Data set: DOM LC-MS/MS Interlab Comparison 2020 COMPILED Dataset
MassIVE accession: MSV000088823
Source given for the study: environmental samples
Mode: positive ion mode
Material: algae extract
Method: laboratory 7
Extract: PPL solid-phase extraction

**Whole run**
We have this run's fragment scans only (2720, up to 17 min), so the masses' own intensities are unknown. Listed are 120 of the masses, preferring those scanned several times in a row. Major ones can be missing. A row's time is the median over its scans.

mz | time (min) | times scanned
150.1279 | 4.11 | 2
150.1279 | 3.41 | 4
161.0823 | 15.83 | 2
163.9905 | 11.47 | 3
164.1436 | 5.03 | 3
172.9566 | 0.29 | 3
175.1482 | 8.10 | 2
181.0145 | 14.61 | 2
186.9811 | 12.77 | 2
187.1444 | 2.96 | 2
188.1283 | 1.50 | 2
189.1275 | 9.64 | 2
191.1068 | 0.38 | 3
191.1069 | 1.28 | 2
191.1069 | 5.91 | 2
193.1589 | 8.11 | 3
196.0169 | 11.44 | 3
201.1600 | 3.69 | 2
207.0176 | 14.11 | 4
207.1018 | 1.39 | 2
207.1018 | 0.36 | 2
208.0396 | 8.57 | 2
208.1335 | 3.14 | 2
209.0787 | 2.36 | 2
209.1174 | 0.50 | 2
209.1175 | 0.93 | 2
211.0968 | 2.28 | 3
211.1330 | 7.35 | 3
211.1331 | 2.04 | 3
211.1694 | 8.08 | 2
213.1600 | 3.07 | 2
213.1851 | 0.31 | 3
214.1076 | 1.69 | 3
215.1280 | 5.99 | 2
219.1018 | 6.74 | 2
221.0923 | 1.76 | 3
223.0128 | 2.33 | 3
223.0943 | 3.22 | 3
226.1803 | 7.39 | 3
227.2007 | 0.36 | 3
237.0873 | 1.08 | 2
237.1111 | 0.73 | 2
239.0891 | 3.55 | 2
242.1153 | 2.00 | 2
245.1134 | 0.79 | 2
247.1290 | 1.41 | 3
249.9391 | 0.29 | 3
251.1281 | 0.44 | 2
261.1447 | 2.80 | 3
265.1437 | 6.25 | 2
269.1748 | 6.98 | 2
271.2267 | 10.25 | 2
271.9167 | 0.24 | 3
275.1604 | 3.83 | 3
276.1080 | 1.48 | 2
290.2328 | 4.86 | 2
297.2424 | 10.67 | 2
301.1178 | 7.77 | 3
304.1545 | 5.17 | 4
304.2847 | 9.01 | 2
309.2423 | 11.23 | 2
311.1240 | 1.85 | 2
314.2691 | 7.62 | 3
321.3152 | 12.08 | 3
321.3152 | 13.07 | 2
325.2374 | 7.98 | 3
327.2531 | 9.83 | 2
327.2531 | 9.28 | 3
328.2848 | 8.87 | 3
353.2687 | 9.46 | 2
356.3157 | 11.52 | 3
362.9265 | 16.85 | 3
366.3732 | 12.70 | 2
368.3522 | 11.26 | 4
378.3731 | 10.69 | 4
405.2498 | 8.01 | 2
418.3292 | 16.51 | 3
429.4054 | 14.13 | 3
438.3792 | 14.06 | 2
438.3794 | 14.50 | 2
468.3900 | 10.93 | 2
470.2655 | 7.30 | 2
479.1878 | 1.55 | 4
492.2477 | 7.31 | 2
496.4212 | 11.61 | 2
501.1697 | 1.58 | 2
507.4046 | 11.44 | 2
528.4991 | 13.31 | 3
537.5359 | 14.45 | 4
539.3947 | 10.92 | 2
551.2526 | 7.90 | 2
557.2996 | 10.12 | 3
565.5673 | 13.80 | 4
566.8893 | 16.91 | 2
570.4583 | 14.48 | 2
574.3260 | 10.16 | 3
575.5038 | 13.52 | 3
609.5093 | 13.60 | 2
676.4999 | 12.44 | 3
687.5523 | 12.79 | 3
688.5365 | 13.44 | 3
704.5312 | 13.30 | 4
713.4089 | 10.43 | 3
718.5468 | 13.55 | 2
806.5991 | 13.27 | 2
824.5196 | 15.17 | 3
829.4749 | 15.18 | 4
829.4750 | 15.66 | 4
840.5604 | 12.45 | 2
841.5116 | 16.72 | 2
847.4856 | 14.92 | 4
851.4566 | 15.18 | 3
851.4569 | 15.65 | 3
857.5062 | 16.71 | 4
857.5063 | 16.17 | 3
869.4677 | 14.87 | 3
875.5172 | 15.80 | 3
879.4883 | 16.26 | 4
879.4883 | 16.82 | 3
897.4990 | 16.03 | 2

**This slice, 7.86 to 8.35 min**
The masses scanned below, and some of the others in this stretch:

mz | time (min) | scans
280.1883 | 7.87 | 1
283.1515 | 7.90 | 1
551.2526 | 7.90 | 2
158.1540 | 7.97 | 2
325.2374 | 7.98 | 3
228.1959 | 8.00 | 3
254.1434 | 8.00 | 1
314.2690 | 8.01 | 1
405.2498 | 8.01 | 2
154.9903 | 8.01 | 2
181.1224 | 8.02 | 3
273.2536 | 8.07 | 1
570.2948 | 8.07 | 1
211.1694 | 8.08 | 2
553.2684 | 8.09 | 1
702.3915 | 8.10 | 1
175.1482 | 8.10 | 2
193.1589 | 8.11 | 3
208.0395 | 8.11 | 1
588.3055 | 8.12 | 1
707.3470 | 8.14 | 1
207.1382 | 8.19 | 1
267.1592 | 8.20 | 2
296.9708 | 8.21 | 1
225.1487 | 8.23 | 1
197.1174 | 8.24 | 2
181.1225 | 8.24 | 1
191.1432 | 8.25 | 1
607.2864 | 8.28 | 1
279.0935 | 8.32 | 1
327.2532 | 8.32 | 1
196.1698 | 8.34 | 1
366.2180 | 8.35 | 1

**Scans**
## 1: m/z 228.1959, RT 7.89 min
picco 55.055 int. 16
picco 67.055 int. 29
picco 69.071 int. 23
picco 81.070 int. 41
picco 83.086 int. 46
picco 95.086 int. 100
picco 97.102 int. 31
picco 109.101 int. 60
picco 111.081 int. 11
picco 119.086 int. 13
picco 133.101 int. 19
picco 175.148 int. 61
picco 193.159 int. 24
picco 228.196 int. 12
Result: Ion formula C13H26NO2+; adduct and structure open. Likely class: Fatty Acyls.

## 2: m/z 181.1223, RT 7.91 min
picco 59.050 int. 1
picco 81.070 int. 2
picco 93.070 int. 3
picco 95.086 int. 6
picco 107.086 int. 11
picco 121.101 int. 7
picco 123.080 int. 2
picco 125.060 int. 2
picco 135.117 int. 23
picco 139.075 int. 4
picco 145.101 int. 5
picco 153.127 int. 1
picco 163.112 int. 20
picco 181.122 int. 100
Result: Dihydroactinidiolide, C11H16O2, [M+H]+, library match (level 2). SMILES O1C(=O)C=C2C(C)(C)CCCC12C. Class: Organoheterocyclic compounds > Benzofurans.

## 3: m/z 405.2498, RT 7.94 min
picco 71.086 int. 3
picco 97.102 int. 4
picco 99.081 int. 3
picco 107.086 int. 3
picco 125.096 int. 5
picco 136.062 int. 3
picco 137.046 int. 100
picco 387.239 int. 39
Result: Ion C21H33N4O4+, likely [M+H]+ of C21H32N4O4; structure open.
Chance of each structure for C21H32N4O4 [M+H]+:
  O=C(O)CCCCCCCCCCCCCCC(=O)n1cnc2c(=O)[nH]cnc21 (in silico) 0.07
  CCCCCCC(C(=O)CCCCCCCC(=O)O)n1cnc2c(=O)[nH]cnc21 (in silico) 0.03
  none of these 0.90

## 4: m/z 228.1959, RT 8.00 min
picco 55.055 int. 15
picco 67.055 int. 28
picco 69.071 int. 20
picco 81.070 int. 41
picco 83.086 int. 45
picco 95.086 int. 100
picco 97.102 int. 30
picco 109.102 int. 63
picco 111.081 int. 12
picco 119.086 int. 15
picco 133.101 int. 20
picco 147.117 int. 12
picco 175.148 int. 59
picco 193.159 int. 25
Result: Ion formula C13H26NO2+; adduct and structure open. Likely class: Fatty Acyls.

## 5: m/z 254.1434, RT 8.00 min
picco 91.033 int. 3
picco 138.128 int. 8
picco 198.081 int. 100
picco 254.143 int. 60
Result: Mass differences fit C4H8 to 198.081. [M+H]+ of C11H19N5S; probably Irgarol, CSc1nc(NC2CC2)nc(NC(C)(C)C)n1 or a near isomer. Likely class: Triazines.
Chance of each structure for C11H19N5S [M+H]+:
  Irgarol, CSc1nc(NC2CC2)nc(NC(C)(C)C)n1 0.25
  C=CCNc1nc(NC(C)(C)C)nc(SC)n1 (in silico) 0.06
  none of these 0.69

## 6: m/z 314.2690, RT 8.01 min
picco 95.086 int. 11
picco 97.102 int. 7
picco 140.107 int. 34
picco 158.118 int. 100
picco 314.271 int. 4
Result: Ion formula C18H36NO3+; adduct and structure open.

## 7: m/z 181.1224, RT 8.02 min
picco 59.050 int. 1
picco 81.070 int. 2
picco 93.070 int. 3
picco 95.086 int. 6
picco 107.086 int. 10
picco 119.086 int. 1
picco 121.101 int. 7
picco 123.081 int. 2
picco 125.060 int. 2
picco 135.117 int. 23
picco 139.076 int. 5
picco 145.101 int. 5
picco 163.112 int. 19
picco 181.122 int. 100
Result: Level 2: Dihydroactinidiolide | C11H16O2 | [M+H]+ | CC1(C)CCCC2(C)OC(=O)C=C12 No standard was run, so an isomer is possible. Compound class: Organoheterocyclic compounds > Benzofurans.

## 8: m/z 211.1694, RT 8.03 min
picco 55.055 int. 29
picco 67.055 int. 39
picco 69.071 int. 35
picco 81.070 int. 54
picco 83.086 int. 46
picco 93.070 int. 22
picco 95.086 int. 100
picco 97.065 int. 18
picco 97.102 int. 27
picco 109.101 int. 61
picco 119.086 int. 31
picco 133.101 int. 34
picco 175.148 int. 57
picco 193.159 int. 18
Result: Mass differences fit H2O to 193.159, 2 H2O to 175.148. Probably FA 13:1;O, C13H24O3, as [M+H-H2O]+.

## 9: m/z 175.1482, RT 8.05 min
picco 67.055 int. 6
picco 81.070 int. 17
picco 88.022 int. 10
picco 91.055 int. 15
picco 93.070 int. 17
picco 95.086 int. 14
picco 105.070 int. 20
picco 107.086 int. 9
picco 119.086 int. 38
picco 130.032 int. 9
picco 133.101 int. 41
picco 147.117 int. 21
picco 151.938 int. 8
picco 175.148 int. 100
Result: Ion formula C13H19+; adduct and structure open. May be an in-source fragment.

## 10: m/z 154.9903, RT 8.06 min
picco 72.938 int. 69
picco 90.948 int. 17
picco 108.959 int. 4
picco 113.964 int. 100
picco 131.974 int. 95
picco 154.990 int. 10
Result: Reads as inorganic or metal-containing ion.

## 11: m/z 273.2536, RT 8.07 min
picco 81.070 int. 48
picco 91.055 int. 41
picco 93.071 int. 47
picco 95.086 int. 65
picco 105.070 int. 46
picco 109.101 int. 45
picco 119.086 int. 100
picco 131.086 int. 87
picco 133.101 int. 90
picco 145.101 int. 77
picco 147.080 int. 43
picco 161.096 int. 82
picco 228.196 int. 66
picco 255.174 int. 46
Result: Mass differences fit C2H7N to 228.196. Low-mass fragments fit 109.101 C8H13+. Candidate ion formulas, none certain: C15H33N2O2+, score 0.41. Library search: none.

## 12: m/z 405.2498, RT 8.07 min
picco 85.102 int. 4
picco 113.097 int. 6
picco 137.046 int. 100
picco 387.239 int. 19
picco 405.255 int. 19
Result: Ion C21H33N4O4+, likely [M+H]+ of C21H32N4O4; structure open.
Chance of each structure for C21H32N4O4 [M+H]+:
  O=C(O)CCCCCCCCCCCCCCC(=O)n1cnc2c(=O)[nH]cnc21 (in silico) 0.07
  CCCCCCC(C(=O)CCCCCCCC(=O)O)n1cnc2c(=O)[nH]cnc21 (in silico) 0.03
  none of these 0.90

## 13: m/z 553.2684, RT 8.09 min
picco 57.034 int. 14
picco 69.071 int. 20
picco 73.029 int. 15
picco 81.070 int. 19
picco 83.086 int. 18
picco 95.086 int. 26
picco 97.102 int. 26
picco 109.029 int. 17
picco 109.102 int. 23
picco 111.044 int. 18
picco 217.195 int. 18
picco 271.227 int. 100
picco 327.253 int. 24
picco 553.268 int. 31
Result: Ion formula probably C25H45O11S+. Another ion of the same compound would help confirm this.

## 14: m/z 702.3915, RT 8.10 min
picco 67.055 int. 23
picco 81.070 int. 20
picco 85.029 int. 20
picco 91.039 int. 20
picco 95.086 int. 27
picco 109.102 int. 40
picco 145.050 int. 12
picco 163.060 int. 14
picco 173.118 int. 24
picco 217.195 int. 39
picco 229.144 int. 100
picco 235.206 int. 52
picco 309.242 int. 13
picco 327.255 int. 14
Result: Ion formula probably C31H60NO16+.

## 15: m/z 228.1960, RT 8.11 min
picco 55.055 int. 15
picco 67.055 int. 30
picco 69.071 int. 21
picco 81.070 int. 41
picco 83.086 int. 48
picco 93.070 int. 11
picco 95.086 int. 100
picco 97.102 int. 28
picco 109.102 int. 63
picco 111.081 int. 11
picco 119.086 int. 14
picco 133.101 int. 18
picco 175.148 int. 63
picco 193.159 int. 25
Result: Ion formula C13H26NO2+; adduct and structure open. Likely class: Fatty Acyls.

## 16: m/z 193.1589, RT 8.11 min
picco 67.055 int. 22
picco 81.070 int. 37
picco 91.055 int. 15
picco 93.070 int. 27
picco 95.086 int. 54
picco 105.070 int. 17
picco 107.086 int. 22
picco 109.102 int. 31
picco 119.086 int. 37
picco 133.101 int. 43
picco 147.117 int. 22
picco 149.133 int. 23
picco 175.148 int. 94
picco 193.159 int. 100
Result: Appears at about the same time as scan 8, and together they fit one molecule, C13H24O3, as [M+H-H2O]+ there and [M+H-2H2O]+ here. The ion is then C13H21O+.

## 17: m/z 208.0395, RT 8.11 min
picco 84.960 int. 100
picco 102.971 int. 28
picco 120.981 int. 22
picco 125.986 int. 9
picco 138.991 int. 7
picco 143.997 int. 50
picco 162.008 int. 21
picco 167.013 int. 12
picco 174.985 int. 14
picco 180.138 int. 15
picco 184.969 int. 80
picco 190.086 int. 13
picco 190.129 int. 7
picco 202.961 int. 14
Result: Reads as inorganic or metal-containing ion.

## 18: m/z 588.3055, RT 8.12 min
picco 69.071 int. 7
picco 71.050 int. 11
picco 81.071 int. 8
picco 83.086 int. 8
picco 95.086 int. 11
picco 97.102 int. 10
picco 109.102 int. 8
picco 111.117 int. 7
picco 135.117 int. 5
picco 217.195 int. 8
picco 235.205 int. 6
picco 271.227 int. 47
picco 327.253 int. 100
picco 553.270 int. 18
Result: Mass differences fit H2O + NH3 to 553.270. Ion formula probably C25H50NO12S+. Another ion of the same compound would help confirm this.

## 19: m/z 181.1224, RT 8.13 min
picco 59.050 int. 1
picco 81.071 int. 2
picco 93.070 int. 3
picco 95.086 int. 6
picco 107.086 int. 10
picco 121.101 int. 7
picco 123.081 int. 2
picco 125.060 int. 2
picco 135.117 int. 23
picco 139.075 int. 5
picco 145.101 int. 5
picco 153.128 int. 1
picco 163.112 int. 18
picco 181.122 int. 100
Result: [M+H]+, C11H16O2, O1C(=O)C=C2C(C)(C)CCCC12C, Dihydroactinidiolide [level 2] A positional isomer or stereoisomer could give the same spectrum. Compound class: Organoheterocyclic compounds / Benzofurans.

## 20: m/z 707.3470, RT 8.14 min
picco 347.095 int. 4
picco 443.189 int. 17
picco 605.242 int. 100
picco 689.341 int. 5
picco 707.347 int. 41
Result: Ion formula probably C31H56NaO16+. A better scan would help confirm this.

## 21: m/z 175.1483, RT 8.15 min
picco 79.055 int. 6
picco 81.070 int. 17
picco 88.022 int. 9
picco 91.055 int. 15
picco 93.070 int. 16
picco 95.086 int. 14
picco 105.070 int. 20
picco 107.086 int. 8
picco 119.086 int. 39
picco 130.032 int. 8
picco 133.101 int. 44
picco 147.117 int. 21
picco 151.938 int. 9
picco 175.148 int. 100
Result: Ion formula C13H19+; adduct and structure open. May be an in-source fragment.

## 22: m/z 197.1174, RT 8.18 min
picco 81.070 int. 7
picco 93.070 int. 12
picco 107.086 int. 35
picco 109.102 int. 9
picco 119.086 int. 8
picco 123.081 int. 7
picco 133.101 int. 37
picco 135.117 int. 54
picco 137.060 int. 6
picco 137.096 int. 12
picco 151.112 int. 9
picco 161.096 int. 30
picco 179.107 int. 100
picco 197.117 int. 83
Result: Putatively Loliolide (C11H16O3, [M+H]+): CC1(C)CC(O)CC2(C)OC(=O)C=C12. (Organoheterocyclic compounds / Benzofurans)

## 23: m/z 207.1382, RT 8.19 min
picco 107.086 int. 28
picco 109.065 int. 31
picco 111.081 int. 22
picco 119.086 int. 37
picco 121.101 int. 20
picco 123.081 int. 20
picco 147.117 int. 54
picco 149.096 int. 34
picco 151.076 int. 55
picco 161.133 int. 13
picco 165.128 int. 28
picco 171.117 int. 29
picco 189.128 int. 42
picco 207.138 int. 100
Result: Ion formula C13H19O2+; adduct and structure open.

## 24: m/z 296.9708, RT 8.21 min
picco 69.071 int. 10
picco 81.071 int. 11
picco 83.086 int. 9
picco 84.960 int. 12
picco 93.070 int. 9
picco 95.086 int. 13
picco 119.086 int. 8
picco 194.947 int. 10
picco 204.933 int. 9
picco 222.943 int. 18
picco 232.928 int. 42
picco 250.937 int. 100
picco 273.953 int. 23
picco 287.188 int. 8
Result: Reads as inorganic or metal-containing ion.

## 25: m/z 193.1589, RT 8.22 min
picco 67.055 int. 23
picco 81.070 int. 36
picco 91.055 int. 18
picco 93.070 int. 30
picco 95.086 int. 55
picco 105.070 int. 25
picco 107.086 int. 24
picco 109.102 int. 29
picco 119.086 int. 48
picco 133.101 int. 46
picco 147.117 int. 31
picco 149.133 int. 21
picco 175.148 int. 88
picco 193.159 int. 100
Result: Comes out with scan 8, and together they fit one molecule, C13H24O3, as [M+H-H2O]+ there and [M+H-2H2O]+ here. So this ion is probably C13H21O+.

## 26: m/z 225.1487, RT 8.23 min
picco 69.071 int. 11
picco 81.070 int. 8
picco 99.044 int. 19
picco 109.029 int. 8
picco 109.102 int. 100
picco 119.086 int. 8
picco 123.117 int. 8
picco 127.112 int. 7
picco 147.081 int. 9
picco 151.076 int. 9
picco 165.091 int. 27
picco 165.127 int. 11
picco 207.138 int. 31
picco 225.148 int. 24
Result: Ion C13H21O3+, likely [M+H]+ of C13H20O3; structure open.

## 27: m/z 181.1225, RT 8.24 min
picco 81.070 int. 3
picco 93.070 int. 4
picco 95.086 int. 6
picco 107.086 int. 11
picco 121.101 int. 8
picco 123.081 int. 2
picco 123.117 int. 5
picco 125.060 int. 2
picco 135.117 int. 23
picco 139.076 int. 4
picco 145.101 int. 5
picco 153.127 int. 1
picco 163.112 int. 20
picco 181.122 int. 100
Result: Dihydroactinidiolide, C11H16O2, [M+H]+, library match (level 2). SMILES CC1(C)CCCC2(C)OC(=O)C=C12. Class: Benzofurans.

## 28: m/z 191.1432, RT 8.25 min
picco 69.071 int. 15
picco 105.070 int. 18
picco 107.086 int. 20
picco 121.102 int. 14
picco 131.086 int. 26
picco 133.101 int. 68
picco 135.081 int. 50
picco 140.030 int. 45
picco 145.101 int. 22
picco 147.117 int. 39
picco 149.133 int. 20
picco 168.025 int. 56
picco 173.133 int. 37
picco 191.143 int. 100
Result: Ion formula C13H19O+; adduct and structure open.
Chance of each structure for C13H18O [M+H]+:
  4-(2,6,6-trimethylcyclohex-2-en-1-ylidene)but-3-en-2-one, CC(=O)C=C=C1C(C)=CCCC1(C)C 0.24
  4-(6,6-dimethyl-2-bicyclo[3.1.1]hept-2-enyl)but-3-en-2-one, CC(=O)C=CC1=CCC2CC1C2(C)C 0.08
  none of these 0.68

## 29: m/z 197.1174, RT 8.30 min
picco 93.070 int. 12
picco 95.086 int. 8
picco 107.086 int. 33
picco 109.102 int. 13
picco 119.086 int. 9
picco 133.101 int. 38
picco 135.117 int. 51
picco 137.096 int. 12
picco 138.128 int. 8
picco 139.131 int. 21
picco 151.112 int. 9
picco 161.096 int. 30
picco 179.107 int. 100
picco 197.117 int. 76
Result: C11H16O3, seen as [M+H]+. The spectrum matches Loliolide, CC1(C)CC(O)CC2(C)OC(=O)C=C12 (MSI level 2). No standard was run, so an isomer is possible. Compound class: Organoheterocyclic compounds / Benzofurans.

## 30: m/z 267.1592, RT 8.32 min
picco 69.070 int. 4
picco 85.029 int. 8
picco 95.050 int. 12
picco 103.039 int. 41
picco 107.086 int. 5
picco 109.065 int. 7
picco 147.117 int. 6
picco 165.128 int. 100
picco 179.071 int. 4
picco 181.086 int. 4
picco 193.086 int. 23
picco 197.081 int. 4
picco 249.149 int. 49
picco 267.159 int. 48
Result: Ion formula C15H23O4+; adduct and structure open.

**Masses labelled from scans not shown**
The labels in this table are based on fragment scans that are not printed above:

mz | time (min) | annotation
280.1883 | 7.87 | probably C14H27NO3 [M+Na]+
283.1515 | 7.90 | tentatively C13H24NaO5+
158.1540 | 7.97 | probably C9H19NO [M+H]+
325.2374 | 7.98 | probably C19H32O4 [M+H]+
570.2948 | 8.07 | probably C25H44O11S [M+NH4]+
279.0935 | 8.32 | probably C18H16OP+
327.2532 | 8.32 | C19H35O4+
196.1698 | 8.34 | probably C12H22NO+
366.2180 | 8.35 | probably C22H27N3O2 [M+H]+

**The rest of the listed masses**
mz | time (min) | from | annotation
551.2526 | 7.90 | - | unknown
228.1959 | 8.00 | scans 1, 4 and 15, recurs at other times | C13H26NO2+ (perhaps background, or a peak's tail)
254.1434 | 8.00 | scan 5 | likely Irgarol or an isomer, C11H19N5S [M+H]+
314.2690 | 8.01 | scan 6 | C18H36NO3+
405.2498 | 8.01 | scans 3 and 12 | probably C21H32N4O4 [M+H]+
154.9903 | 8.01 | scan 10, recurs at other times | probably an inorganic or metal-containing ion (perhaps background, or a peak's tail)
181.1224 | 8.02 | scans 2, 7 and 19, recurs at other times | putatively Dihydroactinidiolide, C11H16O2 [M+H]+ (perhaps background, or a peak's tail)
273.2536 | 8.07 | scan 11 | unknown
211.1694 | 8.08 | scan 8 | likely FA 13:1;O, C13H24O3 [M+H-H2O]+
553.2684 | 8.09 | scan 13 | tentatively C25H45O11S+
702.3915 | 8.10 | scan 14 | tentatively C31H60NO16+
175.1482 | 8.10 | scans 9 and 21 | C13H19+
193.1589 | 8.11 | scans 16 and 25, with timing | probably [M+H-2H2O]+ of the molecule that gives 211.1694 (likely FA 13:1;O)
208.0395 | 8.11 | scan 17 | probably an inorganic or metal-containing ion
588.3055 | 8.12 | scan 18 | tentatively C25H50NO12S+
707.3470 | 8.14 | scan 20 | tentatively C31H56NaO16+
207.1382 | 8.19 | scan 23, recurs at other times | C13H19O2+ (perhaps background, or a peak's tail)
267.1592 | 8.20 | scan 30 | C15H23O4+
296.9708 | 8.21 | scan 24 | probably an inorganic or metal-containing ion
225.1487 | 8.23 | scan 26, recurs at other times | probably C13H20O3 [M+H]+ (perhaps background, or a peak's tail)
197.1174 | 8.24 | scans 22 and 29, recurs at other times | putatively Loliolide, C11H16O3 [M+H]+ (perhaps background, or a peak's tail)
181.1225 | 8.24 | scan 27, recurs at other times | putatively Dihydroactinidiolide, C11H16O2 [M+H]+ (perhaps background, or a peak's tail)
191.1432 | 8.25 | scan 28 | C13H19O+
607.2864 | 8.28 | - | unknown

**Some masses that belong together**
- At 8.08 min, 2 masses probably come from one molecule, likely FA 13:1;O (C13H24O3): 211.1694 [M+H-H2O]+ and 193.1589 [M+H-2H2O]+.